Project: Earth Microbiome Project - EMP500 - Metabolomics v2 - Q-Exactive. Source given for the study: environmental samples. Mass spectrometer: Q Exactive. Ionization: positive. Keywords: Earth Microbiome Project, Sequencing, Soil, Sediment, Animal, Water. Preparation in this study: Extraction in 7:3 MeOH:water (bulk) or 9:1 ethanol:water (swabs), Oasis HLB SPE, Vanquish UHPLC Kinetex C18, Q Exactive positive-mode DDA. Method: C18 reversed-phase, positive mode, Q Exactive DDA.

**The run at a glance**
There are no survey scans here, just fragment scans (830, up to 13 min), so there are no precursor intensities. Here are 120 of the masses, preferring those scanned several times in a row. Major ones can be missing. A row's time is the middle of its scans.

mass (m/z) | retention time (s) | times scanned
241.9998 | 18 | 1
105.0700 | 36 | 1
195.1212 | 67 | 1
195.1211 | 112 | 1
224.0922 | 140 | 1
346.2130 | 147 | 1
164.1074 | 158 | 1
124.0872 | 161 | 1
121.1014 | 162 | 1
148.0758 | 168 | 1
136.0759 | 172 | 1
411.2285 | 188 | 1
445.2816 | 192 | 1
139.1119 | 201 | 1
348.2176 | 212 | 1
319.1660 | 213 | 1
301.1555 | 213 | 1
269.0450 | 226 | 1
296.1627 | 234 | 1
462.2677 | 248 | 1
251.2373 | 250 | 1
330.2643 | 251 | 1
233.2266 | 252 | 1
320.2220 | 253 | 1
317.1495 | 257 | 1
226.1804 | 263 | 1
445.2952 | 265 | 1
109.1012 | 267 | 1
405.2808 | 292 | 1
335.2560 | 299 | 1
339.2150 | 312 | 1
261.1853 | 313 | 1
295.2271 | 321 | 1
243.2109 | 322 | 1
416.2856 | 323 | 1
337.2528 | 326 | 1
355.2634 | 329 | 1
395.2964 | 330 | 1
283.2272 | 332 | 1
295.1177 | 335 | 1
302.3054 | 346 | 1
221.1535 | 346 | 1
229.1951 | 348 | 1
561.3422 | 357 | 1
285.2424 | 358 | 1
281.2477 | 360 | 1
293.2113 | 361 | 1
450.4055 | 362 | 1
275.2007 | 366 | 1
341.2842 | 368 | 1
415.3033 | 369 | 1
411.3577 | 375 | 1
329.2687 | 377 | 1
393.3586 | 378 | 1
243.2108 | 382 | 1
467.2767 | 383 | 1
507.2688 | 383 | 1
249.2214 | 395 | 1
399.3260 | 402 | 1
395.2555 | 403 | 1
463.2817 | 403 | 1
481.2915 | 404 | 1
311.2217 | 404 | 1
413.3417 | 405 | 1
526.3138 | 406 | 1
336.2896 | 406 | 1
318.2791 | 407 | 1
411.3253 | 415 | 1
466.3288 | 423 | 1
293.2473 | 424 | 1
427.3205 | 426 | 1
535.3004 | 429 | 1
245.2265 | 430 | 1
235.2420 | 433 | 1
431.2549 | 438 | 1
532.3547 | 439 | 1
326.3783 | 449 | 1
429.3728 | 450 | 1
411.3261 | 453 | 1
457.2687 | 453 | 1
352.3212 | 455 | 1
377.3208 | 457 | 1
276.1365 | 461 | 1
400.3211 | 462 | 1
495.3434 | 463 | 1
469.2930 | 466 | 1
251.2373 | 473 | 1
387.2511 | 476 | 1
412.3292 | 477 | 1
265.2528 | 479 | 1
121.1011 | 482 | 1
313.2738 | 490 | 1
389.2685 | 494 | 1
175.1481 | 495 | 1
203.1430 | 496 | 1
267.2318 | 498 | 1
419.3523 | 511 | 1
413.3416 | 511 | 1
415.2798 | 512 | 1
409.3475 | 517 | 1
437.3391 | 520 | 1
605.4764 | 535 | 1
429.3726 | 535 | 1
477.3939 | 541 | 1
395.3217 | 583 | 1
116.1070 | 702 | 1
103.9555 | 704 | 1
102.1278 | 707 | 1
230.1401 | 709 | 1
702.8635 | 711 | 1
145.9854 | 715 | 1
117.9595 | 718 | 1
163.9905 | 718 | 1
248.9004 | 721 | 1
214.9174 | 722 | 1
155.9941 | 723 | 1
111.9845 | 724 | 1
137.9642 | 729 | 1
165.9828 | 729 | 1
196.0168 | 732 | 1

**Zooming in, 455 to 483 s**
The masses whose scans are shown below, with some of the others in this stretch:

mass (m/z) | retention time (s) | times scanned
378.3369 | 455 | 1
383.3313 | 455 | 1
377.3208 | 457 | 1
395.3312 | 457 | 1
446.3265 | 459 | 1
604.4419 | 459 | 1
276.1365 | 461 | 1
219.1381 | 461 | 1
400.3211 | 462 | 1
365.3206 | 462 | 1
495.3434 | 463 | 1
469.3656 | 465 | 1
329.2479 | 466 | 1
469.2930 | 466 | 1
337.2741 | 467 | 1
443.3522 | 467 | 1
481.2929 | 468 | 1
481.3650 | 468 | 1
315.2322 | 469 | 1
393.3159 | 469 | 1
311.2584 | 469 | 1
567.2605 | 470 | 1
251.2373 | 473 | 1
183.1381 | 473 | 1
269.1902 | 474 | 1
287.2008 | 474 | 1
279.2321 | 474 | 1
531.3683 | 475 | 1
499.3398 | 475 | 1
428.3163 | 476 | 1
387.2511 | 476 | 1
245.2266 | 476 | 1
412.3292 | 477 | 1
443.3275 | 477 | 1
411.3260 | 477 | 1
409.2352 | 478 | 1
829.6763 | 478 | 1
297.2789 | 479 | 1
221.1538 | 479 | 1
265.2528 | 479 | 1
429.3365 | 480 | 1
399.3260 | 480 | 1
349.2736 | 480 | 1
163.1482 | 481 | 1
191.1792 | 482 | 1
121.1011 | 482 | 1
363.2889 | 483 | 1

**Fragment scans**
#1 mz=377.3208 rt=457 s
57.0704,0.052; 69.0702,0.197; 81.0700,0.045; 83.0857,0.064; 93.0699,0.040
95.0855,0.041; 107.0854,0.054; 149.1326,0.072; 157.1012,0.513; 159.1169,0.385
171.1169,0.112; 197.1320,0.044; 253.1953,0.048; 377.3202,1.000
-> Assigned product ions: 159.1169 C12H15+, 157.1012 C12H13+. Ion formula C28H41+; adduct and structure open. Estimated probability 0.99.
Ranked candidates for C28H44O2 [M+H-2H2O]+: CC1=C(C=CC2=CCCC3(C)C2CCC3C(C)C=CC(C)C(C)C)CC(O)CC1O: 0.06 | CC(C)C(C)C=CC(C)C1CCC2C3=C(CCC21C)C1(C)CCC(O)CC1(O)C=C3 (in silico): 0.05 | not listed: 0.89

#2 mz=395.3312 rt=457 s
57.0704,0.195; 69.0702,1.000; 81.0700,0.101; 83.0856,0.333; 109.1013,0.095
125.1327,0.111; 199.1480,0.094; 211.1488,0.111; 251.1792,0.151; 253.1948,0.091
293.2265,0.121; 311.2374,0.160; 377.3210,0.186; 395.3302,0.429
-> Likely formula C28H42O ([M+H]+, ion C28H43O+). Estimated probability 0.76. Class: Steroids and steroid derivatives.
Ranked candidates: CC(C)C(C)C=CC(C)C1CC=C2C3=C(CCC21C)C1(C)CCC(O)CC1=CC3 as [M+H]+: 0.21 | Cerevisterol, CC(C)C(C)C=CC(C)C1CCC2C3=CC(O)C4(O)CC(O)CCC4(C)C3CCC21C as [M+H-2H2O]+: 0.14 | not listed: 0.65

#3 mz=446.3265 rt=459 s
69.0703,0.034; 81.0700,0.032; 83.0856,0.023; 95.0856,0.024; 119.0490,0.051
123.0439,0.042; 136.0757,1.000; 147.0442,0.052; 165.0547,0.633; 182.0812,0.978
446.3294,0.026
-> Fragments: 182.0812 C9H12NO3+, 136.0757 C8H10NO+. Ion formula C27H44NO4+; adduct and structure open. Estimated probability 1.00.

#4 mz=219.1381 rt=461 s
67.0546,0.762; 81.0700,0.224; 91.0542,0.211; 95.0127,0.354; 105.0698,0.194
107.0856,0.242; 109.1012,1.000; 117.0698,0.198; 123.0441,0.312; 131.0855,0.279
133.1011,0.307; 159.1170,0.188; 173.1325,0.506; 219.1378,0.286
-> Assigned product ions: 173.1325 C13H17+, 133.1011 C10H13+, 123.0441 C7H7O2+, 109.1012 C8H13+, 95.0127 C5H3O2+, 67.0546 C5H7+. Ion formula C14H19O2+; adduct and structure open. Estimated probability 0.99.

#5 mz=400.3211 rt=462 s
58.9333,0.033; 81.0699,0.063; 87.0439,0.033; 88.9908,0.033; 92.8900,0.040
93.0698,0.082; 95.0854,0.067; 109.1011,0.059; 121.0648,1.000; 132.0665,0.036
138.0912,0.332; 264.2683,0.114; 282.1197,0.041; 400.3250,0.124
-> Fragment formulas: 264.2683 C18H34N+, 138.0912 C8H12NO+, 121.0648 C8H9O+, 93.0698 C7H9+. Likely formula C26H41NO2 ([M+H]+, ion C26H42NO2+). Estimated probability 0.78.

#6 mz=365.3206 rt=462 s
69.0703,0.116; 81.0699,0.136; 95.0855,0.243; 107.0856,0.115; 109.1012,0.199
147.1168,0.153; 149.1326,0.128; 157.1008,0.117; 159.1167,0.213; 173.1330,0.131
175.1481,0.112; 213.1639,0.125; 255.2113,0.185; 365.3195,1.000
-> Assigned ions: 159.1167 C12H15+, 109.1012 C8H13+, 95.0855 C7H11+. Ion formula C27H41+; adduct and structure open. Estimated probability 0.99.

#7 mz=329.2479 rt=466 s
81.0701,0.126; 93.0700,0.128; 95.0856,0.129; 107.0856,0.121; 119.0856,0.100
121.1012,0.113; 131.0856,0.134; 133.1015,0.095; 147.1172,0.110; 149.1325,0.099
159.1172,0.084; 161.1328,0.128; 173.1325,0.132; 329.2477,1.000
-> Fragment formulas: 173.1325 C13H17+, 131.0856 C10H11+, 95.0856 C7H11+. Ion formula C22H33O2+; adduct and structure open. Estimated probability 1.00.

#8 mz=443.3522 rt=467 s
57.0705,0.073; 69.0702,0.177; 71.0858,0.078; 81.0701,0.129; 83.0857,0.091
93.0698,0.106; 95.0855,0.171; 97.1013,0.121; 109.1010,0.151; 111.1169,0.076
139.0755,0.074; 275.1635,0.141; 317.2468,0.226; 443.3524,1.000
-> Fragments: 317.2468 C21H33O2+, 69.0702 C5H9+. Ion formula C29H47O3+; adduct and structure open. Estimated probability 0.99.

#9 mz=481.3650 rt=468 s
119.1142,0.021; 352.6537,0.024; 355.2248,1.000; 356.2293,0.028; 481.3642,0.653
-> Formula candidates: C25H54O6P+ 0.46.

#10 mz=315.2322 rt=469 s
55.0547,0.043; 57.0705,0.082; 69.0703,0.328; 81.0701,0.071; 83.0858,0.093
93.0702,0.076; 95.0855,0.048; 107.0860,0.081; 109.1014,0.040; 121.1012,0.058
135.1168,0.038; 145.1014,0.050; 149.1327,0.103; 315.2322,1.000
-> Assigned product ions: 149.1327 C11H17+, 107.0860 C8H11+, 93.0702 C7H9+, 83.0858 C6H11+, 69.0703 C5H9+, 57.0705 C4H9+. Ion formula C21H31O2+; adduct and structure open. Estimated probability 1.00.

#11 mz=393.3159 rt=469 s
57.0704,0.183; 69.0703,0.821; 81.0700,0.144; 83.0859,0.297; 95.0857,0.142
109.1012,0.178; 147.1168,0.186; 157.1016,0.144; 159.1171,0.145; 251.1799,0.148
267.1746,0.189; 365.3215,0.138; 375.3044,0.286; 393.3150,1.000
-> Fragments: 375.3044 C28H39+, 267.1746 C19H23O+, 147.1168 C11H15+, 83.0859 C6H11+, 69.0703 C5H9+, 57.0704 C4H9+. Ion formula C28H41O+; adduct and structure open. Estimated probability 0.97.

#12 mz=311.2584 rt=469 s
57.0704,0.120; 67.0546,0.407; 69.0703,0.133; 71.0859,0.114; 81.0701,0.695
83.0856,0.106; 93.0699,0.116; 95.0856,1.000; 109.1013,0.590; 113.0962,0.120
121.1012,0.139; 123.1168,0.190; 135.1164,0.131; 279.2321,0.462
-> Ion formula C19H35O3+; adduct and structure open. Estimated probability 1.00.

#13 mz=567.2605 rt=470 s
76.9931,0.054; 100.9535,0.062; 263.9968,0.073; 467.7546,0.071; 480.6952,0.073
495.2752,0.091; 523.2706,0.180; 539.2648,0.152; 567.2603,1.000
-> Likely formula C33H34N4O5 ([M+H]+, ion C33H35N4O5+). A better scan would help confirm this. Estimated probability 0.72.
Ranked candidates for C33H34N4O5 [M+H]+: C=Cc1c2[nH]c(c1C)C=C1NC(=C3c4[nH]c(c(C)c4C(=O)C3C(=O)O)C=c3[nH]c(c(C)c3C)=C2)C(CCC(=O)O)C1C: 0.10 | C=Cc1c2[nH]c(c1C)C=C1NC(=C3c4[nH]c(c(C)c4C(=O)C3C(=O)O)C=c3cc(C)c([nH]3)=C2)C(CCC(=O)OC)C1C: 0.09 | C=Cc1c(C)c2[nH]c1=Cc1[nH]c(c(CC)c1C)CC1=C(C)c3c(O)oc(=O)c(c3=N1)=C1N=C(C=2)C(C)C1CCC(=O)O: 0.07 | C=Cc1c2[nH]c(c1C)C=c1[nH]c(c(C)c1C=O)=Cc1[nH]c(c(CCC(=O)O)c1C)C=c1[nH]c(c(C)c1CCC(=O)O)=C2: 0.06 | not listed: 0.68

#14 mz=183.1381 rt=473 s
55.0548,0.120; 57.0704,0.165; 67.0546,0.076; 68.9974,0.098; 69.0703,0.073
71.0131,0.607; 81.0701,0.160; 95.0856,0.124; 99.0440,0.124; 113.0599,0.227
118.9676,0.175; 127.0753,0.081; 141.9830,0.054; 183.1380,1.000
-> Fragments: 113.0599 C6H9O2+, 99.0440 C5H7O2+, 95.0856 C7H11+, 81.0701 C6H9+, 71.0131 C3H3O2+, 57.0704 C4H9+. Likely formula C11H18O2 ([M+H]+, ion C11H19O2+). Estimated probability 0.93.
Ranked candidates for C11H18O2 [M+H]+: 2-hexyl-2,3-dihydropyran-4-one, CCCCCCC1CC(=O)C=CO1: 0.18 | 4-hexyl-3-hydroxycyclopent-2-en-1-one, CCCCCCC1CC(=O)C=C1O: 0.04 | 3-methyl-2-pentyl-2,3-dihydropyran-4-one, CCCCCC1OC=CC(=O)C1C: 0.04 | 2-methyl-2-pentyl-3H-pyran-4-one, CCCCCC1(C)CC(=O)C=CO1: 0.04 | not listed: 0.70

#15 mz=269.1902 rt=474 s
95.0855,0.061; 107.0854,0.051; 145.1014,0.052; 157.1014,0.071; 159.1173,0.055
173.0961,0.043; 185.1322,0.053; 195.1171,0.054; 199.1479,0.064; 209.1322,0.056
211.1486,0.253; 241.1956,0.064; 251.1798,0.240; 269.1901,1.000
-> Ion formula C19H25O+; adduct and structure open. Estimated probability 1.00.

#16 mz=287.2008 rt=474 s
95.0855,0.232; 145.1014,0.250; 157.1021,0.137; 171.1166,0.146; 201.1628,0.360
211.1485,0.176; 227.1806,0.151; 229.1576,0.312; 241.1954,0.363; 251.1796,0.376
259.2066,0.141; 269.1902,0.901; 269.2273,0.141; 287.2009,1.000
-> Peaks explained: 269.1902 C19H25O+, 251.1796 C19H23+, 241.1954 C18H25+. Ion formula C19H27O2+; adduct and structure open. Estimated probability 1.00.

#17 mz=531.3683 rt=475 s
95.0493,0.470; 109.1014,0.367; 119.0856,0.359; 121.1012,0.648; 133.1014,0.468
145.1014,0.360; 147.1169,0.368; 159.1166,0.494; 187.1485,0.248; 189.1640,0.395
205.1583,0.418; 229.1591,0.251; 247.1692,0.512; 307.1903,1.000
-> Fragment formulas: 307.1903 C18H27O4+, 247.1692 C16H23O2+. Ion formula C32H51O6+; adduct and structure open. Estimated probability 0.94.

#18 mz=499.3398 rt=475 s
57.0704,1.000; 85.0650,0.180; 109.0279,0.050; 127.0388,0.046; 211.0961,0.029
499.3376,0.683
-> Tentative composition C29H48NaO5+. This ion alone may not settle the call. Estimated probability 0.65.

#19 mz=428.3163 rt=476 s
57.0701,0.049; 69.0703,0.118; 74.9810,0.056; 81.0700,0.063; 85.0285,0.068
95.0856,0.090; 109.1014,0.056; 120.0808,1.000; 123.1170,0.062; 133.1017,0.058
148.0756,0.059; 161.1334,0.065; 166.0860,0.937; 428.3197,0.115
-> Fragments: 166.0860 C9H12NO2+, 120.0808 C8H10N+. Likely formula C27H41NO3 ([M+H]+, ion C27H42NO3+). Estimated probability 0.95.

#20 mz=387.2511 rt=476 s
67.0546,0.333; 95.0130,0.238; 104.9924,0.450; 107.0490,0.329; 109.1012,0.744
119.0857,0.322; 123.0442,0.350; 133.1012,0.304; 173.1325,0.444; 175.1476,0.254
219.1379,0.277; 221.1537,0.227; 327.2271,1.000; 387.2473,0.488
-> Fragments with one fitting formula: 173.1325 C13H17+, 123.0442 C7H7O2+, 109.1012 C8H13+, 107.0490 C7H7O+, 67.0546 C5H7+.

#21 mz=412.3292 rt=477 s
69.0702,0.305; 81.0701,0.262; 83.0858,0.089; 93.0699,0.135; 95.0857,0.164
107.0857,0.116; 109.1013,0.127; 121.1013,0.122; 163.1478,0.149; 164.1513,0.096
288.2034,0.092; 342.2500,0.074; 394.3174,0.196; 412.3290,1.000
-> Ion formula C28H43O2+; adduct and structure open. What was isolated is the M+1 isotope of that ion. Estimated probability 0.96.

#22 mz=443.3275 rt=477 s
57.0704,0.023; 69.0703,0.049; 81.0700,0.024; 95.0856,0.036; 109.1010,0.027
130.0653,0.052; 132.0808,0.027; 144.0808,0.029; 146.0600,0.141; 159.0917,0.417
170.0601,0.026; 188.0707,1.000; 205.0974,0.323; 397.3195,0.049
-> Assigned ions: 188.0707 C11H10NO2+, 159.0917 C10H11N2+. [M+H]+ of C16:0 N-Acyl Tryptophan (C27H42N2O3); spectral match. C(CCC)CCCCCCCCCCCC(=O)NC(Cc1c[nH]c2ccccc12)C(=O)O Branching and double-bond position are not determined by this spectrum.

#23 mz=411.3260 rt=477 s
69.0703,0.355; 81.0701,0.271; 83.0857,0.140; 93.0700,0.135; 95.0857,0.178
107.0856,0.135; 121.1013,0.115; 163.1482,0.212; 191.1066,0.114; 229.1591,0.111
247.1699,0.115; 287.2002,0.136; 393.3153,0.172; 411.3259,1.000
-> Ion formula C28H43O2+; adduct and structure open. A better scan would help confirm this. Estimated probability 0.98.

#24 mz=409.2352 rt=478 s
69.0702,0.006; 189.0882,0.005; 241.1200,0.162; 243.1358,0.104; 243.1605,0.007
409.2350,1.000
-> Assigned ions: 243.1358 C14H20NaO2+, 241.1200 C14H18NaO2+. Tentative composition C24H34NaO4+. Estimated probability 0.81.

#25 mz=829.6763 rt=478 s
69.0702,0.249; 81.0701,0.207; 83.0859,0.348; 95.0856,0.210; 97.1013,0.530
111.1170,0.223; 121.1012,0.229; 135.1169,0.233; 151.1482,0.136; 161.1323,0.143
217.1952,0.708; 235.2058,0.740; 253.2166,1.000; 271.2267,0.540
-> Fragments with one fitting formula: 135.1169 C10H15+, 111.1170 C8H15+, 97.1013 C7H13+, 83.0859 C6H11+, 69.0702 C5H9+.

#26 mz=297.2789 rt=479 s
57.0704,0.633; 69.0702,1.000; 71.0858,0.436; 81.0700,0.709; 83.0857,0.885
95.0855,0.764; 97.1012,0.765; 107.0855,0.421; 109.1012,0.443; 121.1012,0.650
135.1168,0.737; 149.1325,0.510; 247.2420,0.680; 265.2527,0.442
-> Fragments: 83.0857 C6H11+, 69.0702 C5H9+. Tentatively the lipid FA 18:1 methyl ester (C19H36O2, [M+H]+). Estimated probability 0.65.

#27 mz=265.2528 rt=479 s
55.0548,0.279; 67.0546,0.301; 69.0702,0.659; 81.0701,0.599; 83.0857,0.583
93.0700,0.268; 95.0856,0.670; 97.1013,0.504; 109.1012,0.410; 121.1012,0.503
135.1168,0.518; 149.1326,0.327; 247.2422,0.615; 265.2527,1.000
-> Fragments: 247.2422 C18H31+, 135.1168 C10H15+, 95.0856 C7H11+, 83.0857 C6H11+, 81.0701 C6H9+, 69.0702 C5H9+. Ion formula C18H33O+; adduct and structure open. Estimated probability 1.00.

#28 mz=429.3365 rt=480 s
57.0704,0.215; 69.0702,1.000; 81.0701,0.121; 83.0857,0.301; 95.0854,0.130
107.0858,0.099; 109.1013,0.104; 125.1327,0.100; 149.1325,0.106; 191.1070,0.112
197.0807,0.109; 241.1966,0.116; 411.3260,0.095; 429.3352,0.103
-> Fragment formulas: 149.1325 C11H17+, 95.0854 C7H11+, 83.0857 C6H11+, 81.0701 C6H9+, 69.0702 C5H9+, 57.0704 C4H9+. Tentative: Ergosterol peroxide (C28H44O3, [M+H]+), CC(C)C(C)C=CC(C)C1CCC2C1(C)CCC1C23C=CC2(CC(O)CCC12C)OO3, or a close isomer.

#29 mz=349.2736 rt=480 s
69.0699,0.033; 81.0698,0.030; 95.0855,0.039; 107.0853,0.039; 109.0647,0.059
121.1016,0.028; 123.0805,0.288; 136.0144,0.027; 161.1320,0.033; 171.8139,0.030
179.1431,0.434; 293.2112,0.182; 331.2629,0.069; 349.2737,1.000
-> Peaks explained: 331.2629 C22H35O2+, 293.2112 C18H29O3+, 179.1431 C12H19O+, 123.0805 C8H11O+, 109.0647 C7H9O+, 95.0855 C7H11+. Ion formula C22H37O3+; adduct and structure open. Estimated probability 0.99.

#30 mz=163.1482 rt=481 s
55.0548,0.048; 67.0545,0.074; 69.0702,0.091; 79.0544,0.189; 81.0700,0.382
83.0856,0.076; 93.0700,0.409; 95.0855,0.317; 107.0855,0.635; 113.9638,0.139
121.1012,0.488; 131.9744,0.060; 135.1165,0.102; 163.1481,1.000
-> Fragment formulas: 107.0855 C8H11+, 93.0700 C7H9+. Ion formula C12H19+; adduct and structure open. Estimated probability 0.99.

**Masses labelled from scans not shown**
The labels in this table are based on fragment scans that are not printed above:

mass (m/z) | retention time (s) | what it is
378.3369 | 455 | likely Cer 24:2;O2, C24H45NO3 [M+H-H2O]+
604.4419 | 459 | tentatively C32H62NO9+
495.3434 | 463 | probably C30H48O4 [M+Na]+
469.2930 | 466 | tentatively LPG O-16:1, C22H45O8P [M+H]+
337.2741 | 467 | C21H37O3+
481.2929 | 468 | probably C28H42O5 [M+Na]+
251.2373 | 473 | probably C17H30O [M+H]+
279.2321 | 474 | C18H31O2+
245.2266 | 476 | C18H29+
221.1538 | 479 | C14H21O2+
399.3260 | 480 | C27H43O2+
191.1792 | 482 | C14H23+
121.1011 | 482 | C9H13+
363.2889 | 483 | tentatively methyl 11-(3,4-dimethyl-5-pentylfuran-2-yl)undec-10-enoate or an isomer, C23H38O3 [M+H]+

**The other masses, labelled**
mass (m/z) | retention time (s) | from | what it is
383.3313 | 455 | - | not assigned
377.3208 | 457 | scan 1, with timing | probably [M+H-H2O]+ of the molecule that gives 395.3312 (C28H42O)
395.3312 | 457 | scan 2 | probably C28H42O [M+H]+
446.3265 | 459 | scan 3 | C27H44NO4+
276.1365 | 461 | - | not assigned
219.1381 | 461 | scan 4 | C14H19O2+
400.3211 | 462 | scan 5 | probably C26H41NO2 [M+H]+
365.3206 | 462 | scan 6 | C27H41+
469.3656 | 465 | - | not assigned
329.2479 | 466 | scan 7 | C22H33O2+
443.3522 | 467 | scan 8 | C29H47O3+
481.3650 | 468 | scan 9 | not assigned
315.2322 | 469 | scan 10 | C21H31O2+
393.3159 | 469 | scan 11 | C28H41O+
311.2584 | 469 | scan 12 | C19H35O3+
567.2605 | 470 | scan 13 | probably C33H34N4O5 [M+H]+
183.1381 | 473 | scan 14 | probably C11H18O2 [M+H]+
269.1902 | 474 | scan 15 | C19H25O+
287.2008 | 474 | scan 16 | C19H27O2+
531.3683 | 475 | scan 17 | C32H51O6+
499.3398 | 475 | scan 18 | tentatively C29H48NaO5+
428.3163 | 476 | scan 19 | probably C27H41NO3 [M+H]+
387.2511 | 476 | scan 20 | not assigned
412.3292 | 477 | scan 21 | perhaps an isotope peak of C28H43O2+
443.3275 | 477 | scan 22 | putatively C16:0 N-Acyl Tryptophan or an isomer, C27H42N2O3 [M+H]+
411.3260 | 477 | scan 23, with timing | probably [M+H-H2O]+ of the molecule that gives 429.3365 (tentatively Ergosterol peroxide or an isomer)
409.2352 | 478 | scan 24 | tentatively C24H34NaO4+
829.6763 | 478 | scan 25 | not assigned
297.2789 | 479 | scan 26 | tentatively FA 18:1 methyl ester, C19H36O2 [M+H]+
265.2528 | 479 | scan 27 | C18H33O+
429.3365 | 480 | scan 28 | tentatively Ergosterol peroxide or an isomer, C28H44O3 [M+H]+
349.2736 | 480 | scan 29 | C22H37O3+
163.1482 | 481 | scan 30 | C12H19+

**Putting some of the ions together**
- At 457 s, 2 masses probably come from one molecule, C28H42O: 395.3312 [M+H]+ and 377.3208 [M+H-H2O]+.
- At 480 s, 2 masses probably come from one molecule, tentatively Ergosterol peroxide or an isomer (C28H44O3): 429.3365 [M+H]+ and 411.3260 [M+H-H2O]+.